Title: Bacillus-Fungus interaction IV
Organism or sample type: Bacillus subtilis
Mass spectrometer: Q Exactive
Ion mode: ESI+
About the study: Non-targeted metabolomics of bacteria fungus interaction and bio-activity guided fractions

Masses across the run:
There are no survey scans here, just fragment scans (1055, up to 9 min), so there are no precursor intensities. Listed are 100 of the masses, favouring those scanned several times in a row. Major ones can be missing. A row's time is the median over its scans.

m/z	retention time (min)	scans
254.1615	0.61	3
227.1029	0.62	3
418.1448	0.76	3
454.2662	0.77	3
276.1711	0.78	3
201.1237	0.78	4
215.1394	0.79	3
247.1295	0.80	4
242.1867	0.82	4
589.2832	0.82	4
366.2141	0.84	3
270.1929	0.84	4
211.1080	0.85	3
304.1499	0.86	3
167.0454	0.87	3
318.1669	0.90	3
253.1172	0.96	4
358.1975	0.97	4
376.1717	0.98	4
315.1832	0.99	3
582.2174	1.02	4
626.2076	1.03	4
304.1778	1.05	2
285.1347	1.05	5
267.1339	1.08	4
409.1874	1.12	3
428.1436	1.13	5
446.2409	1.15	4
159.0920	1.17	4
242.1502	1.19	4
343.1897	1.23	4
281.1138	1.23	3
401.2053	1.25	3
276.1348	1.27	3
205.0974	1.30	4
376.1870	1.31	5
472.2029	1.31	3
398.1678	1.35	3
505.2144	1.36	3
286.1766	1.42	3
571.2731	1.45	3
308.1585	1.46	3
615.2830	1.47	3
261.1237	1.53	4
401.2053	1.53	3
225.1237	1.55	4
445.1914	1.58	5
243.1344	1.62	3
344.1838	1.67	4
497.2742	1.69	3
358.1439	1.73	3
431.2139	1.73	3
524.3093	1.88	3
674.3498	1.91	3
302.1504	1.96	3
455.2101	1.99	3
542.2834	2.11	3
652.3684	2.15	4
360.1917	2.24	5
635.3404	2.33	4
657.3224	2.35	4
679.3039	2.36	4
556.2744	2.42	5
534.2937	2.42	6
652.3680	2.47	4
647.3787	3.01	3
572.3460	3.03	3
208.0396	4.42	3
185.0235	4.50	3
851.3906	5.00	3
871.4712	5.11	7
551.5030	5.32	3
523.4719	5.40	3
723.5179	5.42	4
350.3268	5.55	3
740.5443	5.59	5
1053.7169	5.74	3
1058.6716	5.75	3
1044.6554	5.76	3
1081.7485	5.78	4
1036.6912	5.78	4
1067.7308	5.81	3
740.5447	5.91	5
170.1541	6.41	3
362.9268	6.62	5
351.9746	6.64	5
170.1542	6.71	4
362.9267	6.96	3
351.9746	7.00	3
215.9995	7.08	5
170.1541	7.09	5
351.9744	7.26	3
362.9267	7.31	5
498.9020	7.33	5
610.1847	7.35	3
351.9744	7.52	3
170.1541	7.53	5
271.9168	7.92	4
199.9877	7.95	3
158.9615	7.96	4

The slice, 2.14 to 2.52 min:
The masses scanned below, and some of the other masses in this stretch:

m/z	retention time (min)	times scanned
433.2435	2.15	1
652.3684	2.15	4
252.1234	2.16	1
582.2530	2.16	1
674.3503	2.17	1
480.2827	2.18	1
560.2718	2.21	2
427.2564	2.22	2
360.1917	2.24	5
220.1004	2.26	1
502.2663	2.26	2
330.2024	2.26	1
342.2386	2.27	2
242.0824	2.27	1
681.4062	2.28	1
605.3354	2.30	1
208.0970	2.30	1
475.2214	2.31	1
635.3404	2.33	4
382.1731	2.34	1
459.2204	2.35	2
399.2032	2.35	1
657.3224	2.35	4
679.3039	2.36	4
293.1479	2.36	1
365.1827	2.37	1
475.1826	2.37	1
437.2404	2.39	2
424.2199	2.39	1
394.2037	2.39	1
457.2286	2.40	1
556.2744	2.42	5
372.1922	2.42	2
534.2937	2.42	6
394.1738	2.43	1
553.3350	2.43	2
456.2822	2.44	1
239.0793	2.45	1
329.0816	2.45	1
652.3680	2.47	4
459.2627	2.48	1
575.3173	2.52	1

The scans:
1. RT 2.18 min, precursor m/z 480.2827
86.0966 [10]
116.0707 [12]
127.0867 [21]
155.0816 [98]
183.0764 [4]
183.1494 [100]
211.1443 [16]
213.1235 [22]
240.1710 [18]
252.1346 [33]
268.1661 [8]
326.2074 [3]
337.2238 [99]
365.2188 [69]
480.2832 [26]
[M+H]+ of C23H37N5O6; a weak lead is CCC(C)C(NC(=O)C1CCCN1C(=O)CNC(=O)C1CCCN1)C(=O)N1CCCC1C(=O)O or something close to it. Confidence 0.57. Class: Polypeptides.
Peak assignments: 86.0966 C5H12N+; 116.0707 C5H10NO2+; 127.0867 C6H11N2O+; 155.0816 C7H11N2O2+; 183.0764 C8H11N2O3+; 183.1494 C10H19N2O+; 211.1443 C11H19N2O2+; 213.1235 C10H17N2O3+; 240.1710 C12H22N3O2+; 252.1346 C12H18N3O3+; 268.1661 C13H22N3O3+; 337.2238 C17H29N4O3+; 365.2188 C18H29N4O4+; 480.2832 C23H38N5O6+ precursor

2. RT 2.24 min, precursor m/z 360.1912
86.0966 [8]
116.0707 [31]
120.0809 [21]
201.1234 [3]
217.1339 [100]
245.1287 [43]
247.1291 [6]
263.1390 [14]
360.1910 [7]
[M+H]+ of C19H25N3O4; probably Pro-Phe-Pro, O=C(NC(Cc1ccccc1)C(=O)N1CCCC1C(=O)O)C1CCCN1 or a near isomer. Confidence 0.75. Class: Polypeptides.
Peak assignments: 86.0966 C5H12N+; 116.0707 C5H10NO2+; 120.0809 C8H10N+; 217.1339 C13H17N2O+; 245.1287 C14H17N2O2+; 263.1390 C14H19N2O3+ loss of C5H7NO; 360.1910 C19H26N3O4+ precursor

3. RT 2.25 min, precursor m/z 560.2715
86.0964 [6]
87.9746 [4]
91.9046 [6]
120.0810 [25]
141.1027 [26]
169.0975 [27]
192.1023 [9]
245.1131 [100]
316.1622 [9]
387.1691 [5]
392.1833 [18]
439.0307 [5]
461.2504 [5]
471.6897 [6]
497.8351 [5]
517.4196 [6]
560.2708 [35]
[M+H]+ of C27H37N5O8; probably CC(N)C(=O)N1CCCC1C(=O)NC(Cc1ccccc1)C(=O)N1CCCC1C(=O)NC(CCC(=O)O)C(=O)O or a near isomer. Confidence 0.74.
Peak assignments: 86.0964 C5H12N+; 120.0810 C8H10N+; 141.1027 C7H13N2O+; 169.0975 C8H13N2O2+; 192.1023 C11H14NO2+; 245.1131 C10H17N2O5+; 316.1622 C12H22N5O5+; 387.1691 C24H23N2O3+; 560.2708 C27H38N5O8+ precursor

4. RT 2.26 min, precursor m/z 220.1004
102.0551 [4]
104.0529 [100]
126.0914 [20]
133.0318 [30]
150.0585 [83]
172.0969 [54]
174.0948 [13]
Putatively Met-C4:0 (C9H17NO3S, [M+H]+): CCCC(=O)NC(CCSC)C(=O)O.
Peak assignments: 102.0551 C4H8NO2+; 104.0529 C4H10NS+; 126.0914 C7H12NO+ loss of C2H6O2S; 133.0318 C5H9O2S+ from *C(CCSC)C(=O)O; 150.0585 C5H12NO2S+ from *NC(CCSC)C(=O)O; 172.0969 C8H14NO3+ loss of CH4S; 174.0948 C8H16NOS+ loss of CH2O2

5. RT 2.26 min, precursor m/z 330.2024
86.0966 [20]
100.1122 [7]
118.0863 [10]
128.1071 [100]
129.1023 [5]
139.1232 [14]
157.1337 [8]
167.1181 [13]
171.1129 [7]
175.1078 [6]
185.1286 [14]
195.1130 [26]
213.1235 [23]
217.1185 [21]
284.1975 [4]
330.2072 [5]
C15H28N3O5+; most likely C15H27N3O5 as [M+H]+. No structure assigned. Confidence 0.84. Class: Carboxylic acids and derivatives.
Peak assignments: 86.0966 C5H12N+; 100.1122 C6H14N+; 118.0863 C5H12NO2+; 128.1071 C7H14NO+; 129.1023 C6H13N2O+; 139.1232 C8H15N2+; 157.1337 C8H17N2O+; 167.1181 C9H15N2O+; 171.1129 C8H15N2O2+; 175.1078 C7H15N2O3+; 185.1286 C9H17N2O2+; 195.1130 C10H15N2O2+; 213.1235 C10H17N2O3+; 217.1185 C9H17N2O4+; 284.1975 C14H26N3O3+ loss of CH2O2

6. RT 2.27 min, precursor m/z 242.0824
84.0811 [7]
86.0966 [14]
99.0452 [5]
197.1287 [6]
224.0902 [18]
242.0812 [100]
Elutes with scan 4, and together they fit one molecule, C9H17NO3S, as [M+H]+ there and [M+Na]+ here. That would make the ion C9H17NNaO3S+.

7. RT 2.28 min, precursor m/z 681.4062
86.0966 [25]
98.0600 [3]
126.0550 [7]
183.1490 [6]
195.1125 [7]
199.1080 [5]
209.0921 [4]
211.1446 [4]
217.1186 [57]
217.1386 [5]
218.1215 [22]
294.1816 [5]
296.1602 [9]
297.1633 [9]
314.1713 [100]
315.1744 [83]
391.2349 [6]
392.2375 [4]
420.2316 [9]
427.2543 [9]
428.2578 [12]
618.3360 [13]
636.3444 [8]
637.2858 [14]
By mass alone: 126.0550 C6H8NO2+, 86.0966 C5H12N+. Possible markers: 86.0966 (leucine or isoleucine immonium).

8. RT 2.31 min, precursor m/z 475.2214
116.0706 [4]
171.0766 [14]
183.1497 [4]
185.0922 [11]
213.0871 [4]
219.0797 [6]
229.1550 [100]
The ion is C20H35N4O7S+. Confidence 1.00.
Peak assignments: 171.0766 C7H11N2O3+; 183.1497 C10H19N2O+; 185.0922 C8H13N2O3+; 229.1550 C11H21N2O3+

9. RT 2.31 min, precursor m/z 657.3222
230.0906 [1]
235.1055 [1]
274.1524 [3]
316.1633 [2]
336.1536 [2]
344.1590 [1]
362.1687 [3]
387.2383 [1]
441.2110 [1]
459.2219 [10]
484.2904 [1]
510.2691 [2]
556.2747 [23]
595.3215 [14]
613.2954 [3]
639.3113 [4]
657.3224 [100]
C30H46N6NaO9+; most likely C30H46N6O9 as [M+Na]+. No structure assigned. Confidence 1.00. Class: Polypeptides.
Peak assignments: 336.1536 C14H23N3NaO5+; 344.1590 C16H23N3NaO4+; 595.3215 C29H44N6NaO6+ loss of CH2O3; 613.2954 C28H42N6NaO8+ loss of C2H4O; 639.3113 C30H44N6NaO8+ loss of H2O; 657.3224 C30H46N6NaO9+ precursor
Candidates for C30H46N6O9 [M+Na]+, with the chance of each: CC(C)CC(NC(=O)C1CCCN1C(=O)C1CCC(=O)N1)C(=O)N1CCCC1C(=O)N1CCCC1C(=O)NC(C(=O)O)C(C)O (in silico) 0.13; CCC(C)C(NC(=O)C1CCCN1C(=O)C1CCC(=O)N1)C(=O)N1CCCC1C(=O)N1CCCC1C(=O)NC(C(=O)O)C(C)O (in silico) 0.07; none of these 0.80

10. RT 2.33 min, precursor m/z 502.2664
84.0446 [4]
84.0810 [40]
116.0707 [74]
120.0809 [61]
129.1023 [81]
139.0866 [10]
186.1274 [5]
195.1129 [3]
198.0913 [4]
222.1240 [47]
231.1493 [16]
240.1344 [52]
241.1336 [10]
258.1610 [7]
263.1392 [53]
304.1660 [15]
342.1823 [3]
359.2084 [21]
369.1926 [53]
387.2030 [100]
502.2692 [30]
Appears at about the same time as scan 1, and together they fit one molecule, C23H37N5O6, as [M+H]+ there and [M+Na]+ here. Going by this scan only: C25H36N5O6+; most likely C25H35N5O6 as [M+H]+. No structure assigned. Confidence 0.94.
Peak assignments: 84.0810 C5H10N+; 116.0707 C5H10NO2+; 120.0809 C8H10N+; 129.1023 C6H13N2O+; 139.0866 C7H11N2O+; 186.1274 C13H16N+; 198.0913 C13H12NO+; 222.1240 C11H16N3O2+; 231.1493 C14H19N2O+; 240.1344 C11H18N3O3+; 241.1336 C15H17N2O+; 258.1610 C15H20N3O+; 263.1392 C14H19N2O3+; 304.1660 C16H22N3O3+; 359.2084 C19H27N4O3+; 369.1926 C20H25N4O3+; 387.2030 C20H27N4O4+; 502.2692 C25H36N5O6+ precursor
Candidates for C25H35N5O6 [M+H]+, with the chance of each: NCCCCC(NC(=O)C1CCC(=O)N1)C(=O)NC(Cc1ccccc1)C(=O)N1CCCC1C(=O)O (in silico) 0.20; none of these 0.80

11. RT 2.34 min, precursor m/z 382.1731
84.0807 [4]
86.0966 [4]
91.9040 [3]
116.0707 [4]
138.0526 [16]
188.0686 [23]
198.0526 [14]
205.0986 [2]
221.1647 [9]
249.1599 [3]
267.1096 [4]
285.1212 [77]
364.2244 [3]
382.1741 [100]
[M+Na]+ of C19H25N3O4; probably Pro-Phe-Pro, O=C(NC(Cc1ccccc1)C(=O)N1CCCC1C(=O)O)C1CCCN1 or a near isomer. Confidence 0.70. Class: Polypeptides.
Peak assignments: 84.0807 C5H10N+; 86.0966 C5H12N+; 116.0707 C5H10NO2+; 138.0526 C5H9NNaO2+; 188.0686 C9H11NNaO2+; 198.0526 C10H9NNaO2+; 221.1647 C13H21N2O+; 249.1599 C14H21N2O2+; 267.1096 C14H16N2NaO2+; 285.1212 C14H18N2NaO3+ loss of C5H7NO; 382.1741 C19H25N3NaO4+ precursor

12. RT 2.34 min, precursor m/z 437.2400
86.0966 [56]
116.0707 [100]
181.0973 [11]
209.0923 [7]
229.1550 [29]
C21H33N4O6+; most likely C21H32N4O6 as [M+H]+. No structure assigned. Confidence 0.98. Class: Polypeptides.
Peak assignments: 86.0966 C5H12N+; 116.0707 C5H10NO2+; 181.0973 C9H13N2O2+; 209.0923 C10H13N2O3+; 229.1550 C11H21N2O3+
Candidates for C21H32N4O6 [M+H]+, with the chance of each: CC(C)CC(NC(=O)C1CCCN1C(=O)C1CCC(=O)N1)C(=O)N1CCCC1C(=O)O (in silico) 0.16; CCC(C)C(NC(=O)C1CCCN1C(=O)C1CCC(=O)N1)C(=O)N1CCCC1C(=O)O (in silico) 0.04; none of these 0.80

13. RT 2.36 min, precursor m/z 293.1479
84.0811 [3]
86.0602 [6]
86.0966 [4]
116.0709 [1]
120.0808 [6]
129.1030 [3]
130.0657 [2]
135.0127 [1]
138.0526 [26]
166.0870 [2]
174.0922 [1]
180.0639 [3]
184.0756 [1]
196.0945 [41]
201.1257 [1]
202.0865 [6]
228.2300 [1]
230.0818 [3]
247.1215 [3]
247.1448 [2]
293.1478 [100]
C13H22N2NaO4+; most likely C13H22N2O4 as [M+Na]+. No structure assigned. Confidence 0.94. Class: Carboxylic acids and derivatives.
Peak assignments: 84.0811 C5H10N+; 86.0602 C4H8NO+; 86.0966 C5H12N+; 120.0808 C8H10N+; 129.1030 C6H13N2O+; 130.0657 C9H8N+; 138.0526 C5H9NNaO2+; 166.0870 C9H12NO2+; 180.0639 C7H11NNaO3+; 196.0945 C8H15NNaO3+ loss of C5H7NO; 202.0865 C12H12NO2+; 293.1478 C13H22N2NaO4+ precursor
Candidates for C13H22N2O4 [M+Na]+, with the chance of each: CCC(C)C(NC(C)=O)C(=O)N1CCCC1C(=O)O (in silico) 0.06; CC(=O)NC(CC(C)C)C(=O)N1CCCC1C(=O)O 0.04; none of these 0.90

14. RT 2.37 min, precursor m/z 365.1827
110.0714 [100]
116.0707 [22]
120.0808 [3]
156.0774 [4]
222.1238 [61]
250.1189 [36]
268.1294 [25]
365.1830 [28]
C17H25N4O5+; most likely C17H24N4O5 as [M+H]+. No structure assigned. Confidence 0.94. Class: Carboxylic acids and derivatives.
Peak assignments: 110.0714 C5H8N3+; 116.0707 C5H10NO2+; 222.1238 C11H16N3O2+; 250.1189 C12H16N3O3+; 268.1294 C12H18N3O4+ loss of C5H7NO; 365.1830 C17H25N4O5+ precursor

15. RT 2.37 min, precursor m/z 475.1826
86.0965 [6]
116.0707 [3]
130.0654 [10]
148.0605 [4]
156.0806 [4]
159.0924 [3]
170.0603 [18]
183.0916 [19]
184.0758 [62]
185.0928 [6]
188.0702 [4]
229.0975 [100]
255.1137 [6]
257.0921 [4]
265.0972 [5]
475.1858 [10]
By mass alone: 130.0654 C9H8N+, 86.0965 C5H12N+. Ranked ion formulas (unconfirmed): C22H27N4O8+, score 0.14.

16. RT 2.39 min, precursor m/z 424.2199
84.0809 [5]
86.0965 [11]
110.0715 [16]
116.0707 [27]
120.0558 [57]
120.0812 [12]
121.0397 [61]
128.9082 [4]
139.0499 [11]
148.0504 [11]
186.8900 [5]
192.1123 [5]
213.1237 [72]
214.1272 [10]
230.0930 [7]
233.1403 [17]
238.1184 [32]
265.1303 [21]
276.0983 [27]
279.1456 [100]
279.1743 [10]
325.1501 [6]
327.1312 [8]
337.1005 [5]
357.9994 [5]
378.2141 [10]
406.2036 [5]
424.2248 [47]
Best ion formula, uncertain: C19H30N5O6+. Confidence 0.62.
Peak assignments: 84.0809 C5H10N+; 86.0965 C5H12N+; 110.0715 C5H8N3+; 116.0707 C5H10NO2+; 120.0558 C6H6N3+; 120.0812 C8H10N+; 121.0397 C6H5N2O+; 139.0499 C6H7N2O2+; 148.0504 C7H6N3O+; 213.1237 C10H17N2O3+; 230.0930 C12H12N3O2+; 233.1403 C12H17N4O+; 238.1184 C11H16N3O3+; 265.1303 C12H17N4O3+; 276.0983 C13H14N3O4+; 279.1456 C13H19N4O3+; 325.1501 C14H21N4O5+ loss of C5H9NO; 327.1312 C13H19N4O6+ loss of C6H11N; 378.2141 C18H28N5O4+ loss of CH2O2

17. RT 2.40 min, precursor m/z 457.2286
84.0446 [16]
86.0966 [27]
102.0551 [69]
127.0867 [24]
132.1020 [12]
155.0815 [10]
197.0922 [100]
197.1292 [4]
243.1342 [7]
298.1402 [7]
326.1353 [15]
C20H33N4O8+; most likely C20H32N4O8 as [M+H]+. No structure assigned. Confidence 0.91.
Peak assignments: 84.0446 C4H6NO+; 86.0966 C5H12N+; 102.0551 C4H8NO2+; 127.0867 C6H11N2O+; 132.1020 C6H14NO2+; 155.0815 C7H11N2O2+; 197.0922 C9H13N2O3+; 197.1292 C10H17N2O2+; 243.1342 C11H19N2O4+; 298.1402 C13H20N3O5+; 326.1353 C14H20N3O6+

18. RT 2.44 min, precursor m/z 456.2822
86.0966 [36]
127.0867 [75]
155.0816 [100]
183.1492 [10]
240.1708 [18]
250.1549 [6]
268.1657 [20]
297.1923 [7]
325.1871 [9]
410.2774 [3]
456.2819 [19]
[M+H]+ of C21H37N5O6; a weak lead is CCC(C)C(NC(=O)CNC(=O)C(CC(C)C)NC(=O)C1CCCN1C(=O)CN)C(=O)O or something close to it. Confidence 0.52. Class: Polypeptides.
Peak assignments: 86.0966 C5H12N+; 127.0867 C6H11N2O+; 155.0816 C7H11N2O2+; 183.1492 C10H19N2O+; 240.1708 C12H22N3O2+; 250.1549 C13H20N3O2+; 268.1657 C13H22N3O3+; 297.1923 C14H25N4O3+; 325.1871 C15H25N4O4+; 456.2819 C21H38N5O6+ precursor
Candidates for C21H37N5O6 [M+H]+, with the chance of each: CCC(C)C(NC(=O)CNC(=O)C(CC(C)C)NC(=O)C1CCCN1C(=O)CN)C(=O)O 0.24; CC(C)CC(NC(=O)CNC(=O)C(CC(C)C)NC(=O)C1CCCN1C(=O)CN)C(=O)O 0.16; none of these 0.60

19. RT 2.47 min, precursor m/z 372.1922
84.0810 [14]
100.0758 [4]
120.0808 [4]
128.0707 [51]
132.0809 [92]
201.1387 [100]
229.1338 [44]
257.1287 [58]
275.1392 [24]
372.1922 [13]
C20H26N3O4+; most likely C20H25N3O4 as [M+H]+. No structure assigned. Confidence 0.97. Class: Carboxylic acids and derivatives.
Peak assignments: 84.0810 C5H10N+; 100.0758 C5H10NO+; 128.0707 C6H10NO2+; 132.0809 C9H10N+; 201.1387 C13H17N2+; 229.1338 C14H17N2O+; 257.1287 C15H17N2O2+; 275.1392 C15H19N2O3+ loss of C5H7NO; 372.1922 C20H26N3O4+ precursor

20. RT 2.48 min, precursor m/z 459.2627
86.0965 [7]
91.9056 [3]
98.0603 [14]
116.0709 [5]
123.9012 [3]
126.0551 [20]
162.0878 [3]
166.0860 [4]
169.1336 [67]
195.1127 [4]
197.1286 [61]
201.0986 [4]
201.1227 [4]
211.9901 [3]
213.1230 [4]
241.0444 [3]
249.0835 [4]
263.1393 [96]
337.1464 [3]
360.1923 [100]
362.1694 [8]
C24H35N4O5+; most likely C24H34N4O5 as [M+H]+. No structure assigned. Confidence 0.99.
Peak assignments: 86.0965 C5H12N+; 98.0603 C5H8NO+; 116.0709 C5H10NO2+; 126.0551 C6H8NO2+; 166.0860 C9H12NO2+; 169.1336 C9H17N2O+; 195.1127 C10H15N2O2+; 197.1286 C10H17N2O2+; 213.1230 C10H17N2O3+; 263.1393 C14H19N2O3+; 360.1923 C19H26N3O4+ loss of C5H9NO
Candidates for C24H34N4O5 [M+H]+, with the chance of each: CC(C)C(N)C(=O)N1CCCC1C(=O)N1CCCC1C(=O)NC(Cc1ccccc1)C(=O)O (in silico) 0.21; none of these 0.79

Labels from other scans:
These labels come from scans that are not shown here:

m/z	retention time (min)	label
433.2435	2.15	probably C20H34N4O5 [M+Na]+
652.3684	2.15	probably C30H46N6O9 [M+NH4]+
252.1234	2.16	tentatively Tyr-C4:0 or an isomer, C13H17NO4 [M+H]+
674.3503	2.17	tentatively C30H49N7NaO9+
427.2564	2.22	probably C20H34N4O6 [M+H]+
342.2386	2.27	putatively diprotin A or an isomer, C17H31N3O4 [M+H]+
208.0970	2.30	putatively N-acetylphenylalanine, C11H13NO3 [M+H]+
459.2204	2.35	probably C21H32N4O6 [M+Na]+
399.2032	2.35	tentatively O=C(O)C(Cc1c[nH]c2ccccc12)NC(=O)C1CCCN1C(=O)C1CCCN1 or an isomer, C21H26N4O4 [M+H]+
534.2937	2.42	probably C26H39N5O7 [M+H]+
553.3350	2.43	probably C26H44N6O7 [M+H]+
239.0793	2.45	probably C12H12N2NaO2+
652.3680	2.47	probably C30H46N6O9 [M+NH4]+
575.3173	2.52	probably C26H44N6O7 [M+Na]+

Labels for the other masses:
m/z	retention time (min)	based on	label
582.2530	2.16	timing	probably [M+Na]+ of the molecule that gives 560.2718 (C27H37N5O8)
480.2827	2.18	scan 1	tentatively CCC(C)C(NC(=O)C1CCCN1C(=O)CNC(=O)C1CCCN1)C(=O)N1CCCC1C(=O)O or an isomer, C23H37N5O6 [M+H]+
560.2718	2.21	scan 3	likely CC(N)C(=O)N1CCCC1C(=O)NC(Cc1ccccc1)C(=O)N1CCCC1C(=O)NC(CCC(=O)O)C(=O)O or an isomer, C27H37N5O8 [M+H]+
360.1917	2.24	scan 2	likely Pro-Phe-Pro or an isomer, C19H25N3O4 [M+H]+
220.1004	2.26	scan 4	putatively Met-C4:0, C9H17NO3S [M+H]+
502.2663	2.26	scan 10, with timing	probably C25H35N5O6 [M+H]+, though it may just be [M+Na]+ of the molecule that gives 480.2827 (C23H37N5O6)
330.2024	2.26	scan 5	probably C15H27N3O5 [M+H]+
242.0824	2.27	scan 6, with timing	probably [M+Na]+ of the molecule that gives 220.1004 (putatively Met-C4:0)
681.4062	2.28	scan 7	unknown
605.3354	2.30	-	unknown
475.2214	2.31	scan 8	C20H35N4O7S+
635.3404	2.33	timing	probably [M+H]+ of the molecule that gives 657.3224 (C30H46N6O9)
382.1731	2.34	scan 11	likely Pro-Phe-Pro or an isomer, C19H25N3O4 [M+Na]+
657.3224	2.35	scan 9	probably C30H46N6O9 [M+Na]+
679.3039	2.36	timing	probably [M+2Na-H]+ of the molecule that gives 657.3224 (C30H46N6O9)
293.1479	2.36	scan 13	probably C13H22N2O4 [M+Na]+
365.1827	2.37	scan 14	probably C17H24N4O5 [M+H]+
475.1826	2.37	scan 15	unknown
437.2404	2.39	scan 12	probably C21H32N4O6 [M+H]+
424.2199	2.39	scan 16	tentatively C19H30N5O6+
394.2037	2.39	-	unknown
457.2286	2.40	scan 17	probably C20H32N4O8 [M+H]+
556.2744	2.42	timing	probably [M+Na]+ of the molecule that gives 534.2937 (C26H39N5O7)
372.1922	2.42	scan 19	probably C20H25N3O4 [M+H]+
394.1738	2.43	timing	probably [M+Na]+ of the molecule that gives 372.1922 (C20H25N3O4)
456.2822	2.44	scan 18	tentatively CCC(C)C(NC(=O)CNC(=O)C(CC(C)C)NC(=O)C1CCCN1C(=O)CN)C(=O)O or an isomer, C21H37N5O6 [M+H]+
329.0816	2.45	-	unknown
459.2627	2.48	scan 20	probably C24H34N4O5 [M+H]+

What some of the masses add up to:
- At 2.21 min, 2 masses probably come from one molecule, likely CC(N)C(=O)N1CCCC1C(=O)NC(Cc1ccccc1)C(=O)N1CCCC1C(=O)NC(CCC(=O)O)C(=O)O or an isomer (C27H37N5O8): 560.2718 [M+H]+ and 582.2530 [M+Na]+.
- At 2.26 min, 2 masses probably come from one molecule, putatively Met-C4:0 (C9H17NO3S): 220.1004 [M+H]+ and 242.0824 [M+Na]+.
- At 2.35 min, 3 masses probably come from one molecule, C30H46N6O9: 657.3224 [M+Na]+, 635.3404 [M+H]+ and 679.3039 [M+2Na-H]+.
- At 2.42 min, 2 masses probably come from one molecule, C20H25N3O4: 372.1922 [M+H]+ and 394.1738 [M+Na]+.
- At 2.42 min, 2 masses probably come from one molecule, C26H39N5O7: 534.2937 [M+H]+ and 556.2744 [M+Na]+.